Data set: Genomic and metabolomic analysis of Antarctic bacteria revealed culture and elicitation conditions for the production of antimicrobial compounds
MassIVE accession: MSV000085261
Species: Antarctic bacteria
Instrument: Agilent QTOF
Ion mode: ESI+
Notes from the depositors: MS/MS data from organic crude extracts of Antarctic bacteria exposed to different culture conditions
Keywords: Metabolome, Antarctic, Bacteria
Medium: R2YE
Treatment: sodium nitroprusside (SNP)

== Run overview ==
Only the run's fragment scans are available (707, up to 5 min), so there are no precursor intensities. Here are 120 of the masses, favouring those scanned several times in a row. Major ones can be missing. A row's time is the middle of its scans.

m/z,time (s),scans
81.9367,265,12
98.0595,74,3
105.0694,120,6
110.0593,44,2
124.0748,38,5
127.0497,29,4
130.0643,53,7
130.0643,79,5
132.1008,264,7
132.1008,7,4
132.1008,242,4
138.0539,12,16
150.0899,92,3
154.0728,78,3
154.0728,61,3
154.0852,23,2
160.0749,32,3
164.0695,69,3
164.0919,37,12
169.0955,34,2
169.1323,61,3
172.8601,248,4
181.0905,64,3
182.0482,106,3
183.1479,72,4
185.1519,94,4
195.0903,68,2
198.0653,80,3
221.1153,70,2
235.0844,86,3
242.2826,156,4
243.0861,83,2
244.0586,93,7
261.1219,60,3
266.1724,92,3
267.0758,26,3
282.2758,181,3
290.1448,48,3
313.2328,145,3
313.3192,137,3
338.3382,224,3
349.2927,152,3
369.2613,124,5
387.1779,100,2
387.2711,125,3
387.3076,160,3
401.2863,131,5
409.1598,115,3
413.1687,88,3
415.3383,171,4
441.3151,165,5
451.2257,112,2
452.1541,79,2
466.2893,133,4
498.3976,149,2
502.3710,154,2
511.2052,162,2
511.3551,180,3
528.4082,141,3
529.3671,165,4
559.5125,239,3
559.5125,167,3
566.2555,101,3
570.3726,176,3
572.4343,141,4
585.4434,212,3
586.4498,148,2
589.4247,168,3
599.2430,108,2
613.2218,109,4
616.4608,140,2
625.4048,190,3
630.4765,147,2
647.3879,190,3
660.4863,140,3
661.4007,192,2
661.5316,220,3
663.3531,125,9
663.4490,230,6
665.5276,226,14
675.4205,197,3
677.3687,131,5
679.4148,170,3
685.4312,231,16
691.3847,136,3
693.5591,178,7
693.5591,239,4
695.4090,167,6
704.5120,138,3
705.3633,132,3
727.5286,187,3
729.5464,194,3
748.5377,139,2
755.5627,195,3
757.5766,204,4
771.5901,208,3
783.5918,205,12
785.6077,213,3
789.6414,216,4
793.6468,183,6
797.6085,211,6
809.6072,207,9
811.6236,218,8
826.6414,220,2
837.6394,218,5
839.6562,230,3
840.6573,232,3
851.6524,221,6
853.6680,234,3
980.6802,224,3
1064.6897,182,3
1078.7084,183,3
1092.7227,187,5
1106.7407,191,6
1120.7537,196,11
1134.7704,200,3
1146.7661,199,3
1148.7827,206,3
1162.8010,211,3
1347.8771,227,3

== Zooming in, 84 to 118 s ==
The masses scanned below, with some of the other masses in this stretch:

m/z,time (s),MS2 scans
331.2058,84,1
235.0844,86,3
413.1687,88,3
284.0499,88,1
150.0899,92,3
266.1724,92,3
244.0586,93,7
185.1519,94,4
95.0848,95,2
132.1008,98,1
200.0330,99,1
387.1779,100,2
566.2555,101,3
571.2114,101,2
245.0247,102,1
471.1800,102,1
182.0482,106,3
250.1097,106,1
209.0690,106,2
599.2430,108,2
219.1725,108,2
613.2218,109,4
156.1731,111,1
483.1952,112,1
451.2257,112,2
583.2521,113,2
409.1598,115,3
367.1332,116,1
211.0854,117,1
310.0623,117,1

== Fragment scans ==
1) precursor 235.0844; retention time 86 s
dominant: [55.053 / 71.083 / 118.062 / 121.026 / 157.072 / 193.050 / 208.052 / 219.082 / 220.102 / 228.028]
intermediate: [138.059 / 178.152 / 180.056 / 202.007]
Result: Ion formula C15H11N2O+; adduct and structure open. This scan alone may not settle the call.

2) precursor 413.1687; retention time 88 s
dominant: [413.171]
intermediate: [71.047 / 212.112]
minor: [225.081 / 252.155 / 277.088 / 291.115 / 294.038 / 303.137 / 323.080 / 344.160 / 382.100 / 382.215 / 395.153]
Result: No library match. Formula: undetermined.

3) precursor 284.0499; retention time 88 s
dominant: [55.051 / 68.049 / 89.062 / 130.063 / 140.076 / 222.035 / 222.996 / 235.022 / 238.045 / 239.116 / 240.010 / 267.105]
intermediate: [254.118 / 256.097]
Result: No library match. Formula: undetermined. Mass differences fit CH2O2 to 238.045. Small ions: 68.049 C4H6N+.

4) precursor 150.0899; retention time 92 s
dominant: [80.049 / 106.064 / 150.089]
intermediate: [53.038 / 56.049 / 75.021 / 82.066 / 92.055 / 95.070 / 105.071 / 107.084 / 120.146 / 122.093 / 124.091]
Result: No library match. Ranked ion formulas (unconfirmed): C9H12NO+, score 0.87. If C9H12NO+: peaks explained: 107.084 C8H11+, 106.064 C7H8N+, 105.071 C8H9+, 82.066 C5H8N+, 80.049 C5H6N+, 56.049 C3H6N+, 53.038 C4H5+. Mass differences fit HNCO to 107.084.

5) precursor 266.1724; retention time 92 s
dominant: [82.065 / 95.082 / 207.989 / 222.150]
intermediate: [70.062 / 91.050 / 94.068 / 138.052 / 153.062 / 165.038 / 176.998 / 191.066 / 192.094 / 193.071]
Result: Best ion formula, uncertain: C15H24NO3+. This scan alone may not settle the call. Much of the strong signal is not assigned to this ion.

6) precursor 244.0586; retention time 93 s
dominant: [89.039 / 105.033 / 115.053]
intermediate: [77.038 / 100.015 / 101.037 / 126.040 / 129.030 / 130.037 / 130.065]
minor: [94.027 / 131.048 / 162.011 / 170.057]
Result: Likely formula C13H9NO4 ([M+H]+, ion C13H10NO4+). This scan alone may not settle the call. Confidence 0.73.
Fragment ions: 77.038 C6H5+ (loss of C7H5NO4); 89.039 C7H5+ (loss of C6H5NO4); 94.027 C5H4NO+ (loss of C8H6O3); 101.037 C8H5+ (loss of C5H5NO4); 105.033 C7H5O+ (loss of C6H5NO3); 115.053 C9H7+ (loss of C4H3NO4); 130.065 C9H8N+ (loss of C4H2O4); 131.048 C9H7O+ (loss of C4H3NO3)

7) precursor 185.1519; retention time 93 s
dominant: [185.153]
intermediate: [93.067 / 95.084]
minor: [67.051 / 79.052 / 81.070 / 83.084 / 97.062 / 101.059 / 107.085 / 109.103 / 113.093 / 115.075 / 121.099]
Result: Ion formula C11H21O2+; adduct and structure open. Confidence 1.00.
Fragment ions: 81.070 C6H9+ (loss of C5H12O2); 83.084 C6H11+ (loss of C5H10O2); 95.084 C7H11+ (loss of C4H10O2); 101.059 C5H9O2+ (loss of C6H12); 107.085 C8H11+; 115.075 C6H11O2+ (loss of C5H10); 185.153 C11H21O2+ (precursor)
Possible structures for C11H20O2 [M+H]+ (probability): delta-Undecalactone, CCCCCCC1CCCC(=O)O1, p=0.10; 9-Methyldecano-4-lactone, CC(C)CCCCC1CCC(=O)O1, p=0.04; gamma-Undecalactone, CCCCCCCC1CCC(=O)O1, p=0.04; not listed, p=0.82

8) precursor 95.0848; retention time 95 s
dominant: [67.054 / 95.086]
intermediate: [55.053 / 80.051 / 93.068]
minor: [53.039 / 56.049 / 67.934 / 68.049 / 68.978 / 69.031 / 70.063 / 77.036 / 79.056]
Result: Best ion formula, uncertain: C7H11+. This scan alone may not settle the call.

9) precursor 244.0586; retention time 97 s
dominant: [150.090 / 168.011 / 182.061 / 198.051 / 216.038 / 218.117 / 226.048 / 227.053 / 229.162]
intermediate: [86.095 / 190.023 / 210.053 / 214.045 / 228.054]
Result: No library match. Formula: undetermined. Mass differences fit H2O to 226.048. Small ions: 86.095 C5H12N+.

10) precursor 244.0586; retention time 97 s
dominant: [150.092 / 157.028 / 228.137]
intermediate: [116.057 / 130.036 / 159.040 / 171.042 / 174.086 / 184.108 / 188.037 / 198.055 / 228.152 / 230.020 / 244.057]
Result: Best ion formula, uncertain: C13H10NO4+. This scan alone may not settle the call. Much of the strong signal is not assigned to this ion.

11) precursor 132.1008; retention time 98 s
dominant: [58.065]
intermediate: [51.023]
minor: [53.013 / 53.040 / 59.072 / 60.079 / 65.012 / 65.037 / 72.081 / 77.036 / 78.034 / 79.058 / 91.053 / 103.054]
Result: Likely formula C6H13NO2 ([M+H]+, ion C6H14NO2+). Confidence 0.85.
Fragment ions: 51.023 C4H3+; 58.065 C3H8N+ (loss of C3H6O2); 65.037 C5H5+; 72.081 C4H10N+ (loss of C2H4O2)
Possible structures for C6H13NO2 [M+H]+ (probability): Alanine betaine, CC(C(=O)[O-])[N+](C)(C)C, p=0.10; not listed, p=0.90

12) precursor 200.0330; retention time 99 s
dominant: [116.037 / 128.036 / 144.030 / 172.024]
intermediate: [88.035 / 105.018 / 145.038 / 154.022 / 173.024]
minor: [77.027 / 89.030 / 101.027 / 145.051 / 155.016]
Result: Best ion formula, uncertain: C9H7NNaO3+. This scan alone may not settle the call. Much of the strong signal is not assigned to this ion.

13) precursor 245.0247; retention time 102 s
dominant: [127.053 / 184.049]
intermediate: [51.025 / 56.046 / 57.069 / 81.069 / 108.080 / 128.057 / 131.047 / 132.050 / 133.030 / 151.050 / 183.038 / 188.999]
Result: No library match. Formula: undetermined.

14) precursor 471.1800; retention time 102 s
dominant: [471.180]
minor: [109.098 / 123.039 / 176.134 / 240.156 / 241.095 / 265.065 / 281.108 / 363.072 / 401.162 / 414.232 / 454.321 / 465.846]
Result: Ion formula C20H32NaO11+; adduct and structure open. This scan alone may not settle the call.

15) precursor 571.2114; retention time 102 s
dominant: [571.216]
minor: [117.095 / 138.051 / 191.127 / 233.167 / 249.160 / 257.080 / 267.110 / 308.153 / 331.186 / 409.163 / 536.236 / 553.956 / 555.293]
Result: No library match. Formula: undetermined. Mass differences fit C6H10O5 to 409.163.

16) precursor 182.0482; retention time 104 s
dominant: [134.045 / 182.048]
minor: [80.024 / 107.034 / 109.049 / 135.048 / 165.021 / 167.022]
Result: Level 2: 6-Methylthioguanine | C6H7N5S | [M+H]+ | CSc1nc(N)nc2[nH]cnc12. (Organoheterocyclic compounds / Imidazopyrimidines).
Fragment ions: 80.024 C3H2N3+ (loss of C3H6N2S); 107.034 C4H3N4+ (loss of C2H5NS); 109.049 C4H5N4+ (loss of C2H3NS); 134.045 C5H4N5+ (loss of CH4S); 165.021 C6H5N4S+ (loss of NH3); 182.048 C6H8N5S+ (precursor)

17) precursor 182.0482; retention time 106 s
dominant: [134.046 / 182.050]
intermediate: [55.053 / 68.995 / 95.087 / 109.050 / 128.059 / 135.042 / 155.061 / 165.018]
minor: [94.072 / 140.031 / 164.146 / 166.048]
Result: [M+H]+ of C6H7N5S; best candidate, uncertain: 6-Methylthioguanine, CSc1nc(N)nc2[nH]cnc12.

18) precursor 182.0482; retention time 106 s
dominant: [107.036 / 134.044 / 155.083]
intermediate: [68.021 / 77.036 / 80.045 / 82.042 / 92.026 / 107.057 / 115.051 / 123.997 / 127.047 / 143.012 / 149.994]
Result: [M+H]+ of C6H7N5S; best candidate, uncertain: 6-Methylthioguanine, CSc1nc(N)nc2[nH]cnc12. Much of the strong signal is not assigned to this ion.

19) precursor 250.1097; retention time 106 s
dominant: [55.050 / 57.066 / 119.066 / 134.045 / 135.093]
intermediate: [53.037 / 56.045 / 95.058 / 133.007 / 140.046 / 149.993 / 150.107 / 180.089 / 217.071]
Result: Best ion formula, uncertain: C11H16N5S+. This scan alone may not settle the call. Much of the strong signal is not assigned to this ion.

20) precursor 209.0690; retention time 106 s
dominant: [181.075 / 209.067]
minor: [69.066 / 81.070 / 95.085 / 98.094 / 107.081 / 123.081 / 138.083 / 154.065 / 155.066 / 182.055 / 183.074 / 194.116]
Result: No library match. Ranked ion formulas (unconfirmed): C13H9N2O+, score 0.10. Mass differences fit CO to 181.075.

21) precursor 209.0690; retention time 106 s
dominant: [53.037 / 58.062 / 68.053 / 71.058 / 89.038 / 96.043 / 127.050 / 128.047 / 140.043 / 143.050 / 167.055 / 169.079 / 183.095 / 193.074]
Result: Best ion formula, uncertain: C13H9N2O+. This scan alone may not settle the call. Much of the strong signal is not assigned to this ion.

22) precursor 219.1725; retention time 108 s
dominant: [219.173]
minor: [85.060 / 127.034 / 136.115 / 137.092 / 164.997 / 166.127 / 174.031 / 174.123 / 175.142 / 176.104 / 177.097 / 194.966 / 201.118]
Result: Ion formula C15H23O+; adduct and structure open. This scan alone may not settle the call.

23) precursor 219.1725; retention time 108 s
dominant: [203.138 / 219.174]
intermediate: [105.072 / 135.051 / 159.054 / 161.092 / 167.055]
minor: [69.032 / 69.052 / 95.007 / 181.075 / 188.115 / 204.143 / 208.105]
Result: Ion formula C15H23O+; adduct and structure open. This scan alone may not settle the call. Much of the strong signal is not assigned to this ion.

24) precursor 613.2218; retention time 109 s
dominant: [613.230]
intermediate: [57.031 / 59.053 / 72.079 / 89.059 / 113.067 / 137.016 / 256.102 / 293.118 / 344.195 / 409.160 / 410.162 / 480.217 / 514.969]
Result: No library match. Formula: undetermined. Small ions: 89.059 C4H9O2+, 72.079 C4H10N+.

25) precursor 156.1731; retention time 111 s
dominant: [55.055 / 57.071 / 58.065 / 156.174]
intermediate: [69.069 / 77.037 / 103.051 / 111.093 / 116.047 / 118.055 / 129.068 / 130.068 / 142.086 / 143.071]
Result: Ion formula C10H22N+; adduct and structure open. Confidence 0.92.
Fragment ions: 55.055 C4H7+ (loss of C6H15N); 57.071 C4H9+ (loss of C6H13N); 58.065 C3H8N+ (loss of C7H14); 69.069 C5H9+ (loss of C5H13N); 156.174 C10H22N+ (precursor)

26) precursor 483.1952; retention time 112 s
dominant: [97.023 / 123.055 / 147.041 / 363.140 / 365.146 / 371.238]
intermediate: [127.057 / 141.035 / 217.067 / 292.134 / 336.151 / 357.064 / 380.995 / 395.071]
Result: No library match. Formula: undetermined.

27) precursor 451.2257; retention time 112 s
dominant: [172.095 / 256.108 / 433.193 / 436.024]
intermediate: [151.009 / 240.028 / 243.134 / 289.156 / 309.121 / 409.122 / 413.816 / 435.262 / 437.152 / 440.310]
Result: Best ion formula, uncertain: C22H36NaO8+. Another ion of the same compound would help confirm this.

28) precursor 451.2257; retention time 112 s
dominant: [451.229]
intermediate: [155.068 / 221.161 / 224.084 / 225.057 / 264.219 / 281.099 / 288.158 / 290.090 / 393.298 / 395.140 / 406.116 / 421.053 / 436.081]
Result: Best ion formula, uncertain: C22H36NaO8+. Another ion of the same compound would help confirm this. Much of the strong signal is not assigned to this ion.

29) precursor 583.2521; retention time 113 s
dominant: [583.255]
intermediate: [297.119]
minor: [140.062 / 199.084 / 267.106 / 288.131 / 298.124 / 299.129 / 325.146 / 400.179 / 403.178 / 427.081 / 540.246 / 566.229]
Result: Best ion formula, uncertain: C33H35N4O6+. Confidence 0.59.
Fragment ions: 267.106 C11H15N4O4+; 288.131 C15H18N3O3+; 297.119 C12H17N4O5+; 400.179 C28H22N3+ (loss of C5H13NO6); 540.246 C32H34N3O5+ (loss of HNCO); 566.229 C33H32N3O6+ (loss of NH3); 583.255 C33H35N4O6+ (precursor)
Possible structures for C33H34N4O6 [M+H]+ (probability): C=CC1=C(C)C(=O)NC1=Cc1[nH]c(Cc2[nH]c3c(c2CCC(=O)O)C(C)C2=C(C=C)C(=O)NC2=C3)c(CCC(=O)O)c1C, p=0.07; COc1cn2c(c(Cc3c4n(cc(OC)c3=O)-c3c(ccnc3CC(C)C)C4O)c1=O)C(=O)c1ccnc(CC(C)C)c1-2 (in silico), p=0.04; not listed, p=0.89

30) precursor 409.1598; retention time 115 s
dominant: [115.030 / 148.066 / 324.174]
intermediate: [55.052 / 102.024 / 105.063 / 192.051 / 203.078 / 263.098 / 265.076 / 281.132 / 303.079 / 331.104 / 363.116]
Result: Best ion formula, uncertain: C22H26NaO6+. This scan alone may not settle the call. Much of the strong signal is not assigned to this ion.

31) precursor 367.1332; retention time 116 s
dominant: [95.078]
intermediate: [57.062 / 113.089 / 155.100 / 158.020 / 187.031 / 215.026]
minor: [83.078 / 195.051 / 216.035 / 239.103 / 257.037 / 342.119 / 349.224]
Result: Ion formula C16H24NaO8+; adduct and structure open. This scan alone may not settle the call. Much of the strong signal is not assigned to this ion.

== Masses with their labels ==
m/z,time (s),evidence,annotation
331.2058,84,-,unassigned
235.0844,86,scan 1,probably C15H11N2O+
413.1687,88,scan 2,unassigned
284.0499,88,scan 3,unassigned
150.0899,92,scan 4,unassigned
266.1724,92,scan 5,tentatively C15H24NO3+ (the spectrum may be mixed)
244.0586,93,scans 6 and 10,probably C13H9NO4 [M+H]+
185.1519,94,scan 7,C11H21O2+
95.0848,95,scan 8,tentatively C7H11+
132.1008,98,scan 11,probably C6H13NO2 [M+H]+
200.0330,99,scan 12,tentatively C9H7NNaO3+ (the spectrum may be mixed)
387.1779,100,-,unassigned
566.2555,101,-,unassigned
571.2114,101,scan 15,unassigned
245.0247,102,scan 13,unassigned
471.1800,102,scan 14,probably C20H32NaO11+
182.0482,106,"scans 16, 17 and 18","putatively 6-Methylthioguanine, C6H7N5S [M+H]+"
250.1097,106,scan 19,tentatively C11H16N5S+ (the spectrum may be mixed)
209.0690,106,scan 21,tentatively C13H9N2O+ (the spectrum may be mixed)
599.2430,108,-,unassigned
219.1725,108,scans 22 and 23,probably C15H23O+
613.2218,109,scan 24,unassigned
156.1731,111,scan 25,C10H22N+
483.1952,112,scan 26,unassigned
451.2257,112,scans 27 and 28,tentatively C22H36NaO8+
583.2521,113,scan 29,tentatively C33H35N4O6+
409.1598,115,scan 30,tentatively C22H26NaO6+ (the spectrum may be mixed)
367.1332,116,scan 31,probably C16H24NaO8+ (the spectrum may be mixed)
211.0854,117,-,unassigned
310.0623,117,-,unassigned